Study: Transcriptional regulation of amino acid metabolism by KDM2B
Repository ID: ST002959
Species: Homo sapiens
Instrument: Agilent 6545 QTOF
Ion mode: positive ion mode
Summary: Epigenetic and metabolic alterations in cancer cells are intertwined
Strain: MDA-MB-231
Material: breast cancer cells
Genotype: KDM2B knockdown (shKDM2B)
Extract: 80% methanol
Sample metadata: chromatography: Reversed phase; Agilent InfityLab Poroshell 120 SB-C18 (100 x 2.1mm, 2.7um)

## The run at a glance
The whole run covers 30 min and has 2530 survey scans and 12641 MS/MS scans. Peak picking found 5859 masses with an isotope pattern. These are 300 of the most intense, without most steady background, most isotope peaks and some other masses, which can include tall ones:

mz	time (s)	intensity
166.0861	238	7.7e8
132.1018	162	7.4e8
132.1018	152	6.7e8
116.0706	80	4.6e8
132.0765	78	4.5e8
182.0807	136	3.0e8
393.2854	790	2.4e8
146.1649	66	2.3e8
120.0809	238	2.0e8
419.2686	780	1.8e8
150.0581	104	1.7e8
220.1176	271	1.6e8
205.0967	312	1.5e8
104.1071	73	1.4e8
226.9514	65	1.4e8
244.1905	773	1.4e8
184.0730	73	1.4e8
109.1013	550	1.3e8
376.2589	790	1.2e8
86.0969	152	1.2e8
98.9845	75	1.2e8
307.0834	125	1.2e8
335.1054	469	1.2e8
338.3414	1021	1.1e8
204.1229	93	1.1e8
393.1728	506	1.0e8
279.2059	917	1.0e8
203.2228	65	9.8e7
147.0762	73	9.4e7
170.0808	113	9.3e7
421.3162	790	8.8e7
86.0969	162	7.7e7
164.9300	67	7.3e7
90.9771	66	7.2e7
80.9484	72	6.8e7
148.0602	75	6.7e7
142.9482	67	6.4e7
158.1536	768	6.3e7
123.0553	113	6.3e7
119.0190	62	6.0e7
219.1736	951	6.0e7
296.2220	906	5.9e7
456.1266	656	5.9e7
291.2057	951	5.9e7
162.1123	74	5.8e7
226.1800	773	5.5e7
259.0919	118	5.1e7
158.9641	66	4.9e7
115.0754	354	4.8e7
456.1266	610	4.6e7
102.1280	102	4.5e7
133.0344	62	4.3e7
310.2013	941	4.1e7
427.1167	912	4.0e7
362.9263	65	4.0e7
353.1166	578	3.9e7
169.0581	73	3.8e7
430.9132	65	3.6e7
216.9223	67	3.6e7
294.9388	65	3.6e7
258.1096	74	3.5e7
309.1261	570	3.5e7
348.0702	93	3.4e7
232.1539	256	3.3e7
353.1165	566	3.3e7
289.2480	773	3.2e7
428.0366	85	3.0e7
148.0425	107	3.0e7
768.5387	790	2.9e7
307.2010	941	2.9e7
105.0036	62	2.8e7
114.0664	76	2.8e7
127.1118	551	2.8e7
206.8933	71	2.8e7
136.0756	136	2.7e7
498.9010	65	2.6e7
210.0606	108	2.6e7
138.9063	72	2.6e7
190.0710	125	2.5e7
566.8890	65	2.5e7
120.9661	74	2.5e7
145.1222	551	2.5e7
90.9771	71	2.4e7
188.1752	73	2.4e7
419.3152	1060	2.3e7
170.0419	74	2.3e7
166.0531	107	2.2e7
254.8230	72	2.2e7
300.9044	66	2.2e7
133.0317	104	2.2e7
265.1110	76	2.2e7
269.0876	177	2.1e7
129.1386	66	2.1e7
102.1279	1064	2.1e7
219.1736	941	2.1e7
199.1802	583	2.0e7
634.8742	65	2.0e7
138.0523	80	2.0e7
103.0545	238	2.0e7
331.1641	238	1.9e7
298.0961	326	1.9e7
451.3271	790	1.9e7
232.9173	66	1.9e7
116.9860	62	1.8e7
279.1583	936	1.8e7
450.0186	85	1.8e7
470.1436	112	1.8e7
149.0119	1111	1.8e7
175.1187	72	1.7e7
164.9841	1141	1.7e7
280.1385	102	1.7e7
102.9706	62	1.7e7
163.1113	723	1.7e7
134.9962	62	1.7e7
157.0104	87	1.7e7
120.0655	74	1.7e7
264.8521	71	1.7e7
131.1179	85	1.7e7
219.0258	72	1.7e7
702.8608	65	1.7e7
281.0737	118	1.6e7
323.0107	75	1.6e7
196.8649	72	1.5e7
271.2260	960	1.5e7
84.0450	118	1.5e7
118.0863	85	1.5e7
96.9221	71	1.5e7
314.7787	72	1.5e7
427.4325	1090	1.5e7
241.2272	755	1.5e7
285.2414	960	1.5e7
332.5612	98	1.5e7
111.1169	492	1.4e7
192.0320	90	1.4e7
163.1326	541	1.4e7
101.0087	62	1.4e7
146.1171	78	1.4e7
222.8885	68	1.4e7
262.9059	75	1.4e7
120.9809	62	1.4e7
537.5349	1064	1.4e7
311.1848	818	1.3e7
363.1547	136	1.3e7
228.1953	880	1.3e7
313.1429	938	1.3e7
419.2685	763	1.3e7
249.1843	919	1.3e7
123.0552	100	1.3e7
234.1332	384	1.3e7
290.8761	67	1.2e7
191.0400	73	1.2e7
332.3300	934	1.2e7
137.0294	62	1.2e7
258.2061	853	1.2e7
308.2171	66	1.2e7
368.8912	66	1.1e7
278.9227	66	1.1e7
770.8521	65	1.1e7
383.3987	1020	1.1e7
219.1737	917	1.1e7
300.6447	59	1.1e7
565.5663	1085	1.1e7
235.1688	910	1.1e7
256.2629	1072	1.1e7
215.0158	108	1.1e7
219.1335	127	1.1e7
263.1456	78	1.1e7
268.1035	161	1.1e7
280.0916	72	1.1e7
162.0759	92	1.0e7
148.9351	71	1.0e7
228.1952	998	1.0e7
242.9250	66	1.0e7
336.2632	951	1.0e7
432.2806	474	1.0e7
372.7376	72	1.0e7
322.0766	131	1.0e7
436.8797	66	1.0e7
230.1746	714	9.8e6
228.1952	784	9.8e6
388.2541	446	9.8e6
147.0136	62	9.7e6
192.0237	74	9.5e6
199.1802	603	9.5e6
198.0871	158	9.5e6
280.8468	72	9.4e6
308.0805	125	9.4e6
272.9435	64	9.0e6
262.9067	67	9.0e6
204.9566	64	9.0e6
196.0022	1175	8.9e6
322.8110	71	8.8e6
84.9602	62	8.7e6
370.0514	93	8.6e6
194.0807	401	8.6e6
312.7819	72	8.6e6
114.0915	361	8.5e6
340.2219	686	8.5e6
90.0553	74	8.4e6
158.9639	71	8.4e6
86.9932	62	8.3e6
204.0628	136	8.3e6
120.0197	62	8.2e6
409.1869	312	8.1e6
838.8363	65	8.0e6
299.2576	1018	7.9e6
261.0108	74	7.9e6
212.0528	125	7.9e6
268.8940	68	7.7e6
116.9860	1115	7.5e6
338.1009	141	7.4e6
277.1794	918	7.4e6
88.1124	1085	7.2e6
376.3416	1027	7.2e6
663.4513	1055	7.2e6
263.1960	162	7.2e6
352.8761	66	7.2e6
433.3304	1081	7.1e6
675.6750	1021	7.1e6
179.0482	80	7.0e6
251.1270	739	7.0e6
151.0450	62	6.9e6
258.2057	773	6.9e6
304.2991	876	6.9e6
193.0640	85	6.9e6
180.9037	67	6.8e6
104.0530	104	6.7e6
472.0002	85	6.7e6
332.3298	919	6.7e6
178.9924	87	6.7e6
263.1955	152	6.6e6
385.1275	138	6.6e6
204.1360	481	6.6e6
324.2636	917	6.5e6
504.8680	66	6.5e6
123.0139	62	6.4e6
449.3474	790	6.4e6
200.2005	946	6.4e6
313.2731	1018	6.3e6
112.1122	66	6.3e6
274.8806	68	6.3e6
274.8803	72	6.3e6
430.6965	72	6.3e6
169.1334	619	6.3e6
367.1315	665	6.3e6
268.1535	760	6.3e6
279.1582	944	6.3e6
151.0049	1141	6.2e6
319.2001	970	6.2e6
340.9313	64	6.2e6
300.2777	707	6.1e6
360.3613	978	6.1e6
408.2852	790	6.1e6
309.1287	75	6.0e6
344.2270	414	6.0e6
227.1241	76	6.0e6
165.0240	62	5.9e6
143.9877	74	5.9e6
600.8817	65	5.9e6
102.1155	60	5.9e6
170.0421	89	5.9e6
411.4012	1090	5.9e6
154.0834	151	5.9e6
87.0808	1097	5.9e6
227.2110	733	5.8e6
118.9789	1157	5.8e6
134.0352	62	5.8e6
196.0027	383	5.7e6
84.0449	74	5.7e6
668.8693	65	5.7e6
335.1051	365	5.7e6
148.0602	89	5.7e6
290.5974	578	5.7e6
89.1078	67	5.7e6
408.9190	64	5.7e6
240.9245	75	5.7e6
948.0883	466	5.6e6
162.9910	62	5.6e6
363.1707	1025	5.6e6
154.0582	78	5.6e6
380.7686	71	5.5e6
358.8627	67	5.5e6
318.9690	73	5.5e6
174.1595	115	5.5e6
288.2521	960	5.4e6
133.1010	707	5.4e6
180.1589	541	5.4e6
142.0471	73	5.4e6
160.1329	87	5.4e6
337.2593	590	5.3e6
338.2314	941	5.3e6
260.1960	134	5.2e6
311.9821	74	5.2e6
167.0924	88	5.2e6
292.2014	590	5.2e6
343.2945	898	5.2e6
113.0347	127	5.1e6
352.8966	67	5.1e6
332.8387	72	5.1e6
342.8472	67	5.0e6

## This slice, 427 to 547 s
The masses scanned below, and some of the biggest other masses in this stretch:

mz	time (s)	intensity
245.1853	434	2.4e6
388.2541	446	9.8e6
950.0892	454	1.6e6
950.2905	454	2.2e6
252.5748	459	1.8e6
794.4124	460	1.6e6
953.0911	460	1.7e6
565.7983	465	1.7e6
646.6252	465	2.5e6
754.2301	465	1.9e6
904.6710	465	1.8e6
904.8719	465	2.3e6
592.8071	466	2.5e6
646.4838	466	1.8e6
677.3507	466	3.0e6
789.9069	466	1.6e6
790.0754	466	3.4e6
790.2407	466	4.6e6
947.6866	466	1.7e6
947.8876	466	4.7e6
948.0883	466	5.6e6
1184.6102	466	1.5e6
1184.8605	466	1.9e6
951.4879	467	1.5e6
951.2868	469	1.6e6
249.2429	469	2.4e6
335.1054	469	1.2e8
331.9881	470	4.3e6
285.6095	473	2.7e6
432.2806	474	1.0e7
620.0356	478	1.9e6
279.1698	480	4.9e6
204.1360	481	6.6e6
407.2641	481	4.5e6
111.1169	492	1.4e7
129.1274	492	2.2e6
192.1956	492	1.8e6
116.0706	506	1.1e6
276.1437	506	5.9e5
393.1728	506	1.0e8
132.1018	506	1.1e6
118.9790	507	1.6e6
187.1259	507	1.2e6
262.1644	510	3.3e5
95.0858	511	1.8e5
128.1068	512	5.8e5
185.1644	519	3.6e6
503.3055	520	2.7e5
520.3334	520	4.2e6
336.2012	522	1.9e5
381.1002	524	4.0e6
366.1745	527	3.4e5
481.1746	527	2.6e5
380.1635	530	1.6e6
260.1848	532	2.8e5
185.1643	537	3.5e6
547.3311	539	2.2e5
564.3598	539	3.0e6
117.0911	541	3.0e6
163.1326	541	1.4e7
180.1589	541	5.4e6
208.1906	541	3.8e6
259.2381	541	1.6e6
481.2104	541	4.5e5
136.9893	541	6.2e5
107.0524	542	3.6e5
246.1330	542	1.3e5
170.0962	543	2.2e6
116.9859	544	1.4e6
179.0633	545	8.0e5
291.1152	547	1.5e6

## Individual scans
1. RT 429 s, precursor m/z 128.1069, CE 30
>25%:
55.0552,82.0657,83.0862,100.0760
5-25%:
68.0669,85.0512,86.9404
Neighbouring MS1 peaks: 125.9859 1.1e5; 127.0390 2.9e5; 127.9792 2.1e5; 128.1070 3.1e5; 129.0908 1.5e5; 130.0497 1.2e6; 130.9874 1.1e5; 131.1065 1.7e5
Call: C7H14NO+; most likely C7H13NO as [M+H]+. No structure assigned.
Ranked candidates for C7H13NO [M+H]+:
  N-Cyclohexylformamide, O=CNC1CCCCC1: 0.25
  Cyclohexanecarboxamide, NC(=O)C1CCCCC1: 0.04
  not listed: 0.71
Fragment ions:
  55.0552 C4H7+ (loss of C3H7NO)
  82.0657 C5H8N+ (loss of C2H6O)
  83.0862 C6H11+ (loss of CH3NO)
  100.0760 C5H10NO+ (loss of C2H4)

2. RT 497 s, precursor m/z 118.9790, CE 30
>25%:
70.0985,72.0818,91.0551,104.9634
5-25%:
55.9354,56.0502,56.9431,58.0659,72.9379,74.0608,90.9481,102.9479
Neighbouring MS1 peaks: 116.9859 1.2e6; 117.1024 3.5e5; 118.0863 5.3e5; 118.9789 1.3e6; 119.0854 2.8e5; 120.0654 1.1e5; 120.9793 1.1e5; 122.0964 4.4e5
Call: Likely inorganic or metal-containing ion. A better scan would help confirm this.

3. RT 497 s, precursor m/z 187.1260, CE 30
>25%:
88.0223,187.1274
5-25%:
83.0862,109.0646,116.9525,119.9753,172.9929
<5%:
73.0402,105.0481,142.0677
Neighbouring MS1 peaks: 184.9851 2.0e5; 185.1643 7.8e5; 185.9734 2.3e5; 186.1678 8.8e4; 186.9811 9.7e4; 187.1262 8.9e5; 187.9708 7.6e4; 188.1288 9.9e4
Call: C9H19N2S+; most likely C9H18N2S as [M+H]+. No structure assigned.
Ranked candidates for C9H18N2S [M+H]+:
  3-cyclohexyl-1,1-dimethylthiourea, CN(C)C(=S)NC1CCCCC1: 0.45
  not listed: 0.55
Fragment ions:
  83.0862 C6H11+
  88.0223 C3H6NS+ (loss of C6H13N)
  105.0481 C3H9N2S+ (loss of C6H10)
  187.1274 C9H19N2S+ precursor

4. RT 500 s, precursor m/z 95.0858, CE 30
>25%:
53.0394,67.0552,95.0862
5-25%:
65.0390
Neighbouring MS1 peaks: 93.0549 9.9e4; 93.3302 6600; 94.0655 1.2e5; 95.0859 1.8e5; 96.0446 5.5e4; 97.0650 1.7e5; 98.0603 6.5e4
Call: Tentative composition C7H11+.
Fragment ions:
  53.0394 C4H5+ (loss of C3H6)
  65.0390 C5H5+ (loss of C2H6)
  67.0552 C5H7+ (loss of C2H4)
  95.0862 C7H11+ precursor

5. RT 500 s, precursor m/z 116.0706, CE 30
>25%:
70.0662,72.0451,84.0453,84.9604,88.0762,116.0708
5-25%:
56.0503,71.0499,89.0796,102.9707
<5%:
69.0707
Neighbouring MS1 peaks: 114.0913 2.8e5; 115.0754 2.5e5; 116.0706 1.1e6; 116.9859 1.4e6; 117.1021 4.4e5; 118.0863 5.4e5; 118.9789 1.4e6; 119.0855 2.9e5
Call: C5H10NO2+; most likely C5H9NO2 as [M+H]+. No structure assigned.
Fragment ions:
  56.0503 C3H6N+ (loss of C2H4O2)
  70.0662 C4H8N+ (loss of CH2O2)
  71.0499 C4H7O+ (loss of CH3NO)
  72.0451 C3H6NO+ (loss of C2H4O)
  84.0453 C4H6NO+ (loss of CH4O)
  88.0762 C4H10NO+ (loss of CO)
  116.0708 C5H10NO2+ precursor

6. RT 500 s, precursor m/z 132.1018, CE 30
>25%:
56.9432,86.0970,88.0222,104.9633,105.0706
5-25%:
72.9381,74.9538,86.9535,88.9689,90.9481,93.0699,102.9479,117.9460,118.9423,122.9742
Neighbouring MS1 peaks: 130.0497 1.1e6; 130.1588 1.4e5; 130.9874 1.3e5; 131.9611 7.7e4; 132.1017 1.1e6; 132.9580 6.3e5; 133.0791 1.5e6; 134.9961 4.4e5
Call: The ion is C6H14NO2+. Some main peaks are unassigned, so the spectrum may be mixed.

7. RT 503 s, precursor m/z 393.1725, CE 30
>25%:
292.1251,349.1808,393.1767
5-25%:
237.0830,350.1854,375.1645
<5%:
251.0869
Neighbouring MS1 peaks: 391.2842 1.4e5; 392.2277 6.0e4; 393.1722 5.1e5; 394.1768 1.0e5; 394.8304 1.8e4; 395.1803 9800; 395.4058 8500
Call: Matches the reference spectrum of Sparfloxacin. Formula C19H22F2N4O3, ion [M+H]+, structure C1CC1n1cc(C(=O)O)c(=O)c2c(N)c(F)c(N3CC(C)NC(C)C3)c(F)c21. Belongs to Quinolines and derivatives.
Fragment ions:
  251.0869 C17H12FO+
  292.1251 C18H15FN3+
  375.1645 C19H21F2N4O2+ (loss of H2O)
  393.1767 C19H23F2N4O3+ precursor

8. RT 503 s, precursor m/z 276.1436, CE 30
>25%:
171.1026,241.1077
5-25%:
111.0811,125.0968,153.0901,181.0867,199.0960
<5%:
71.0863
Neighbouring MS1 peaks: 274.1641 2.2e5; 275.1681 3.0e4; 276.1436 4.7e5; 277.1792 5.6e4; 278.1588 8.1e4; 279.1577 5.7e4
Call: C12H22NO6+; most likely C12H18O6 as [M+NH4]+. No structure assigned.
Fragment ions:
  71.0863 C5H11+
  111.0811 C7H11O+
  125.0968 C8H13O+
  171.1026 C9H15O3+
  181.0867 C10H13O3+
  241.1077 C12H17O5+ (loss of H2O + NH3)

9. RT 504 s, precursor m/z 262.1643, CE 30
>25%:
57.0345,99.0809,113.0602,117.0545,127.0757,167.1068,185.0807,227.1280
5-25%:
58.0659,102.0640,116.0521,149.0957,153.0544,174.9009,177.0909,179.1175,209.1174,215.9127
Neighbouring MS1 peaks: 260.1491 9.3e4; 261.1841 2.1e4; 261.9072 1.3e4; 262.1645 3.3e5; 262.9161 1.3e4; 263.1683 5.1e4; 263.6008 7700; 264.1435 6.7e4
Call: C12H24NO5+; most likely C12H20O5 as [M+NH4]+. No structure assigned.
Fragment ions:
  57.0345 C3H5O+
  99.0809 C6H11O+
  113.0602 C6H9O2+
  117.0545 C5H9O3+
  127.0757 C7H11O2+
  149.0957 C10H13O+
  167.1068 C10H15O2+
  177.0909 C11H13O2+
  185.0807 C9H13O4+
  209.1174 C12H17O3+ (loss of 2 H2O + NH3)
  227.1280 C12H19O4+ (loss of H2O + NH3)

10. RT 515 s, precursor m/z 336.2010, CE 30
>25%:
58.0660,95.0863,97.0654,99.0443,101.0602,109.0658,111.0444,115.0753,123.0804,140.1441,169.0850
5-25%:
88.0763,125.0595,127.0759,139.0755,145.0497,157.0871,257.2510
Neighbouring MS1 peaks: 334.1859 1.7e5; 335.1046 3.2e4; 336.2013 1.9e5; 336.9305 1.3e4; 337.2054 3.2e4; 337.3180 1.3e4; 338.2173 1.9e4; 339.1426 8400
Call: The ion is C15H30NO7+.
Fragment ions:
  95.0863 C7H11+
  97.0654 C6H9O+
  99.0443 C5H7O2+
  101.0602 C5H9O2+
  109.0658 C7H9O+
  111.0444 C6H7O2+
  115.0753 C6H11O2+
  123.0804 C8H11O+
  125.0595 C7H9O2+
  127.0759 C7H11O2+
  139.0755 C8H11O2+
  145.0497 C6H9O4+
  157.0871 C8H13O3+

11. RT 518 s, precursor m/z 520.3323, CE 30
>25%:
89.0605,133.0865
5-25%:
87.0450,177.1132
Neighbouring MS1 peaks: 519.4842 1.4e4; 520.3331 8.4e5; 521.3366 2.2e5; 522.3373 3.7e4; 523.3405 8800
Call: undecaethylene glycol, C22H46O12, [M+NH4]+, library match (level 2). SMILES OCCOCCOCCOCCOCCOCCOCCOCCOCCOCCOCCO Regioisomers cannot be ruled out by MS2. Belongs to Organic oxygen compounds / Organooxygen compounds.
Fragment ions:
  87.0450 C4H7O2+
  89.0605 C4H9O2+ (piece *CCOCCO)
  133.0865 C6H13O3+ (piece *CCOCCOCCO)
  177.1132 C8H17O4+ (piece *CCOCCOCCOCCO)

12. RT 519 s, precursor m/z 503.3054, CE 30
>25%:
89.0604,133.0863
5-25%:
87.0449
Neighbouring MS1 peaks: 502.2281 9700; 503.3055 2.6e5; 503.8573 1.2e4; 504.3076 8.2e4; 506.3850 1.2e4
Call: Comes out with scan 11, and together they fit one molecule, C22H46O12, as [M+NH4]+ there and [M+H]+ here. [M+H]+ of undecaethylene glycol (C22H46O12); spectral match. OCCOCCOCCOCCOCCOCCOCCOCCOCCOCCOCCO.
Fragment ions:
  87.0449 C4H7O2+
  89.0604 C4H9O2+ (piece *CCOCCO)
  133.0863 C6H13O3+ (piece *CCOCCOCCO)

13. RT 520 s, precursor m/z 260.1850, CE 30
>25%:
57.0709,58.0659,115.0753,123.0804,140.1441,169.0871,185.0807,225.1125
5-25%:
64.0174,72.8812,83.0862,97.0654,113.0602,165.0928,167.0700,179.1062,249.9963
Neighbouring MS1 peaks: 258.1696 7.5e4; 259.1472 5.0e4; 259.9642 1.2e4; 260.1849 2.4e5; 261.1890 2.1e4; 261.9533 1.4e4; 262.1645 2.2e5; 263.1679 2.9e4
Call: The ion is C13H26NO4+.
Fragment ions:
  57.0709 C4H9+
  83.0862 C6H11+
  97.0654 C6H9O+
  113.0602 C6H9O2+
  115.0753 C6H11O2+
  123.0804 C8H11O+

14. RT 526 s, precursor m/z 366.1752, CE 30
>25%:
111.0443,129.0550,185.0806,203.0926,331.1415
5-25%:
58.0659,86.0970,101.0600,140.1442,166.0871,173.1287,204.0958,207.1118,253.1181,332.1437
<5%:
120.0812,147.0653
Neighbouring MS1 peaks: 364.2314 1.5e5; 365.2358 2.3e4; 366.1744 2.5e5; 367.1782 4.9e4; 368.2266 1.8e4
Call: The ion is C15H28NO9+.
Fragment ions:
  101.0600 C5H9O2+
  111.0443 C6H7O2+
  129.0550 C6H9O3+
  147.0653 C6H11O4+
  166.0871 C9H12NO2+
  185.0806 C9H13O4+
  203.0926 C9H15O5+

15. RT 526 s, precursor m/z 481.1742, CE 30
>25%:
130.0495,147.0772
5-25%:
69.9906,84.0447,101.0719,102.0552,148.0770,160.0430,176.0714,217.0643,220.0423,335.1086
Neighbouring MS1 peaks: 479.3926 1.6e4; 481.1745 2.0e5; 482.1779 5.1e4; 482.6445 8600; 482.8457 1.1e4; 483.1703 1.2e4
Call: C21H29N4O7S+; most likely C21H28N4O7S as [M+H]+. No structure assigned. Likely class: Carboxylic acids and derivatives.
Ranked candidates for C21H28N4O7S [M+H]+:
  CC1(C)SC(C(NC(=O)Cc2ccccc2)C(=O)NC(CCC(N)=O)C(=O)O)NC1C(=O)O (in silico): 0.19
  not listed: 0.81
Fragment ions:
  84.0447 C4H6NO+
  101.0719 C4H9N2O+
  102.0552 C4H8NO2+
  130.0495 C5H8NO3+
  147.0772 C5H11N2O3+
  148.0770 C9H10NO+
  160.0430 C6H10NO2S+
  176.0714 C10H10NO2+

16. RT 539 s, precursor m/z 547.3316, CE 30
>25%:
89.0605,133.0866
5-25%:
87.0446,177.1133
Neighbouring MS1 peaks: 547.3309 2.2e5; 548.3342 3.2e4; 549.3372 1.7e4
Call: Likely dodecaethylene glycol, OCCOCCOCCOCCOCCOCCOCCOCCOCCOCCOCCOCCO (C24H50O13, [M+H]+).
Ranked candidates for C24H50O13 [M+H]+:
  dodecaethylene glycol, OCCOCCOCCOCCOCCOCCOCCOCCOCCOCCOCCOCCO: 0.84
  not listed: 0.16
Fragment ions:
  87.0446 C4H7O2+
  89.0605 C4H9O2+ (piece *CCOCCO)
  133.0866 C6H13O3+ (piece *CCOCCOCCO)
  177.1133 C8H17O4+ (piece *CCOCCOCCOCCO)

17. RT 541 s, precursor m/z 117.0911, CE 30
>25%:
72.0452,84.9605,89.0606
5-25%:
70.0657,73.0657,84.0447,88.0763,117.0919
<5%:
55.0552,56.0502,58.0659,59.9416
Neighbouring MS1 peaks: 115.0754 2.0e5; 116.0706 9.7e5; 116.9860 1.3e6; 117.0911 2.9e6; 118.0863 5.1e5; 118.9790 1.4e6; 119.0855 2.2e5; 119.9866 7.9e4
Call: Losses from the precursor: C2H4 to 89.0606. Fragments with one fitting formula: 89.0606 C4H9O2+, 88.0763 C4H10NO+, 73.0657 C4H9O+, 72.0452 C3H6NO+, 70.0657 C4H8N+. Often a marker: 89.0606 (polyethylene glycol unit), 70.0657 (proline immonium); isomers are possible.

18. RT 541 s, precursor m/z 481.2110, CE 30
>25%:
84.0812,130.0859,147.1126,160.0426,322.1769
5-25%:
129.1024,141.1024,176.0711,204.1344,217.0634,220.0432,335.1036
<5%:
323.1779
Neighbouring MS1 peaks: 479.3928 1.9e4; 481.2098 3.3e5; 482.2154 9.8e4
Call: Tentatively penicilloyl polylysine, CC1(C)SC(C(NC(=O)Cc2ccccc2)C(=O)NCCCCC(N)C(=O)O)NC1C(=O)O or a related isomer (C22H32N4O6S, [M+H]+). Likely class: Carboxylic acids and derivatives.
Ranked candidates for C22H32N4O6S [M+H]+:
  penicilloyl polylysine, CC1(C)SC(C(NC(=O)Cc2ccccc2)C(=O)NCCCCC(N)C(=O)O)NC1C(=O)O: 0.35
  not listed: 0.65
Fragment ions:
  84.0812 C5H10N+
  129.1024 C6H13N2O+
  130.0859 C6H12NO2+
  141.1024 C7H13N2O+
  147.1126 C6H15N2O2+
  160.0426 C6H10NO2S+
  176.0711 C10H10NO2+
  204.1344 C8H18N3O3+
  220.0432 C11H10NO2S+
  322.1769 C16H24N3O4+
  335.1036 C11H19N4O6S+

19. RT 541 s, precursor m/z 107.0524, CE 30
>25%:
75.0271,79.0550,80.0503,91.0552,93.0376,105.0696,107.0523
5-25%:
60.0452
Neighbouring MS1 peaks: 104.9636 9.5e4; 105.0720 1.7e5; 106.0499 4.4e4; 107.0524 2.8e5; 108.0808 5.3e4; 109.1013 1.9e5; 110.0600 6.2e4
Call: C4H11OS+; most likely C4H10OS as [M+H]+. No structure assigned.

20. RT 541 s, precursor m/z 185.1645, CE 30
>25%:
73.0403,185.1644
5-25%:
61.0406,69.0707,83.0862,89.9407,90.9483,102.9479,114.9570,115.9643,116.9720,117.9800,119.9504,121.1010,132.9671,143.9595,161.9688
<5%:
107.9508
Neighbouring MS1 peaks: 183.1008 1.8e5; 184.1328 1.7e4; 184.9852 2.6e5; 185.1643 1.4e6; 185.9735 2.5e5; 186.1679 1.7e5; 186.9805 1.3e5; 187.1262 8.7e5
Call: Tentative composition C10H21N2O+.
Fragment ions:
  69.0707 C5H9+
  73.0403 C2H5N2O+
  83.0862 C6H11+
  121.1010 C9H13+
  185.1644 C10H21N2O+ precursor

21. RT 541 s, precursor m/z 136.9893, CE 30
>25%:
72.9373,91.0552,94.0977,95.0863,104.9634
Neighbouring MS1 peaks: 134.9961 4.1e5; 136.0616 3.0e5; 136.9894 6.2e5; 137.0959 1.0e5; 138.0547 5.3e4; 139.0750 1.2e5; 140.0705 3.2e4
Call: Likely iron adduct ion: FeC2H9O3+. A better scan would help confirm this.

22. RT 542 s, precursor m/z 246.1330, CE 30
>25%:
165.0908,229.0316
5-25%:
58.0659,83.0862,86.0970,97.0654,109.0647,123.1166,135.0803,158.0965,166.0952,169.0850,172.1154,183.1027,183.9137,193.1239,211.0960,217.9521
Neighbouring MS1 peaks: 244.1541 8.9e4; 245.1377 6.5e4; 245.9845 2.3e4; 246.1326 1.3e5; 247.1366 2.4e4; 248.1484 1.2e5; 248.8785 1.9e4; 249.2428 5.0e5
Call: C11H20NO5+; most likely C11H16O5 as [M+NH4]+. No structure assigned.
Fragment ions:
  83.0862 C6H11+
  97.0654 C6H9O+
  109.0647 C7H9O+
  123.1166 C9H15+
  135.0803 C9H11O+
  165.0908 C10H13O2+
  183.1027 C10H15O3+ (loss of CH5NO2)

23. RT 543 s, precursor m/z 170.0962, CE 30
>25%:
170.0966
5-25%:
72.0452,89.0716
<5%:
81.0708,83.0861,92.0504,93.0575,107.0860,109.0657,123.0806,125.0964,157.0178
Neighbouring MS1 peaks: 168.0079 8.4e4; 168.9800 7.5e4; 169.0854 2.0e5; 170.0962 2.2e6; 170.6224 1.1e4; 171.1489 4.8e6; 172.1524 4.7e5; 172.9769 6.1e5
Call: The ion is C12H12N+.

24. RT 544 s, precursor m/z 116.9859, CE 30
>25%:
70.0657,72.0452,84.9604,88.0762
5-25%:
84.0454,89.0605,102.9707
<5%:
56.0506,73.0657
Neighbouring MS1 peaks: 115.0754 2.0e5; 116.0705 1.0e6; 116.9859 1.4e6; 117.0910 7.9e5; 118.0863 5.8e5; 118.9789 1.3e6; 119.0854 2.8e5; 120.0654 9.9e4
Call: Losses from the precursor: CH4O to 84.9604.

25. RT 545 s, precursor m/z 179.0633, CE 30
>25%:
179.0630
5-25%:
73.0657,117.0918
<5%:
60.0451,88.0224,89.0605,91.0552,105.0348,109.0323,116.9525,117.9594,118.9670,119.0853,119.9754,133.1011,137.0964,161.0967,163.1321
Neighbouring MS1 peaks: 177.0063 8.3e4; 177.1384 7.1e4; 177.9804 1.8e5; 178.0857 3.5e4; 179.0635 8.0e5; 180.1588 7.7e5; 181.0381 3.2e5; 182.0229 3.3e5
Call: Fragments with one fitting formula: 117.0918 C6H13O2+, 91.0552 C7H7+. Often a marker: 91.0552 (benzyl or tropylium); isomers are possible.

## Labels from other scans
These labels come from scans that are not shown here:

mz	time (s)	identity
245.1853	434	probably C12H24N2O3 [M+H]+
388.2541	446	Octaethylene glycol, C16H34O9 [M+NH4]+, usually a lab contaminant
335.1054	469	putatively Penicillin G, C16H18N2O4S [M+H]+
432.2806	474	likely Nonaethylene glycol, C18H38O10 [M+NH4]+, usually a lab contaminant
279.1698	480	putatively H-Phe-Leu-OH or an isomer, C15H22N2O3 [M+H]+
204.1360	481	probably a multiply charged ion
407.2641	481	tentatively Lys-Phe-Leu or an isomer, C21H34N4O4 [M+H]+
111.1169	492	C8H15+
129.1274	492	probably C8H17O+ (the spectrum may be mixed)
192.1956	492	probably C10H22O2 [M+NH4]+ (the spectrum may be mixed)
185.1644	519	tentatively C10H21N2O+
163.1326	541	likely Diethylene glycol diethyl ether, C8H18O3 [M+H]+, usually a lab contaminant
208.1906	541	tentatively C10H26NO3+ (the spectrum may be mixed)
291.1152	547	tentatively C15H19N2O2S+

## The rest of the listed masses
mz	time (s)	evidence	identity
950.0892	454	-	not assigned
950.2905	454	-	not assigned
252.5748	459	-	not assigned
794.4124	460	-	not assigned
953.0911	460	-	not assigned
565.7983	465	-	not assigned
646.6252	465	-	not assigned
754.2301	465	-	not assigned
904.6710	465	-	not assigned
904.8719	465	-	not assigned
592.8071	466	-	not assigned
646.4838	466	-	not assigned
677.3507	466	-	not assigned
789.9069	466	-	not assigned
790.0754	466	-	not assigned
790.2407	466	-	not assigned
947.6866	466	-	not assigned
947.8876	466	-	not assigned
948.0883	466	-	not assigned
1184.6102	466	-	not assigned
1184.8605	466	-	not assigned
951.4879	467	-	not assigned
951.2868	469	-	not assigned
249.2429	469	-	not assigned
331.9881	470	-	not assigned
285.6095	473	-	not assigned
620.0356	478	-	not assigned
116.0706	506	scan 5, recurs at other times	probably C5H9NO2 [M+H]+ (perhaps background, or a peak's tail)
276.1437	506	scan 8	probably C12H18O6 [M+NH4]+
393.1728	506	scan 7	putatively Sparfloxacin, C19H22F2N4O3 [M+H]+
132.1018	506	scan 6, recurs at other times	probably C6H14NO2+ (the spectrum may be mixed) (perhaps background, or a peak's tail)
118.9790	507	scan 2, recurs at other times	probably an inorganic or metal-containing ion (perhaps background, or a peak's tail)
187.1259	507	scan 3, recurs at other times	probably C9H18N2S [M+H]+ (perhaps background, or a peak's tail)
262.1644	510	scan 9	probably C12H20O5 [M+NH4]+
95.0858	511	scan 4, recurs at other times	tentatively C7H11+ (perhaps background, or a peak's tail)
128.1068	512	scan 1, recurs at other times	probably C7H13NO [M+H]+ (perhaps background, or a peak's tail)
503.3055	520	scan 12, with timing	probably [M+H]+ of the molecule that gives 520.3334 (putatively undecaethylene glycol), usually a lab contaminant
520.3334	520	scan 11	putatively undecaethylene glycol, C22H46O12 [M+NH4]+, usually a lab contaminant
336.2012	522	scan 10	C15H30NO7+
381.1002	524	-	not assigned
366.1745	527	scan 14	C15H28NO9+
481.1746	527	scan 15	probably C21H28N4O7S [M+H]+
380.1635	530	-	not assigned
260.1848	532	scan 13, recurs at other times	C13H26NO4+ (perhaps background, or a peak's tail)
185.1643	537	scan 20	tentatively C10H21N2O+
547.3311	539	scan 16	likely dodecaethylene glycol, C24H50O13 [M+H]+, usually a lab contaminant
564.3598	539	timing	probably [M+NH4]+ of the molecule that gives 547.3311 (likely dodecaethylene glycol), usually a lab contaminant
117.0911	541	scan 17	not assigned
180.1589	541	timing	probably [M+NH4]+ of the molecule that gives 163.1326 (likely Diethylene glycol diethyl ether), usually a lab contaminant
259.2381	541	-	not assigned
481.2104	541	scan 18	tentatively penicilloyl polylysine or an isomer, C22H32N4O6S [M+H]+
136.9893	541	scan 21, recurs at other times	probably an iron adduct ion (perhaps background, or a peak's tail)
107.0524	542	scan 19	probably C4H10OS [M+H]+
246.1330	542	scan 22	probably C11H16O5 [M+NH4]+
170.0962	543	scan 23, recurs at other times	probably C12H12N+ (perhaps background, or a peak's tail)
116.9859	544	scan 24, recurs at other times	not assigned (perhaps background, or a peak's tail)
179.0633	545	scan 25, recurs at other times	not assigned (perhaps background, or a peak's tail)

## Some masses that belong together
- At 520 s, 2 masses probably come from one molecule, putatively undecaethylene glycol (C22H46O12), usually a lab contaminant: 520.3334 [M+NH4]+ and 503.3055 [M+H]+.
- At 539 s, 2 masses probably come from one molecule, likely dodecaethylene glycol (C24H50O13), usually a lab contaminant: 547.3311 [M+H]+ and 564.3598 [M+NH4]+.
- At 541 s, 2 masses probably come from one molecule, likely Diethylene glycol diethyl ether (C8H18O3), usually a lab contaminant: 163.1326 [M+H]+ and 180.1589 [M+NH4]+.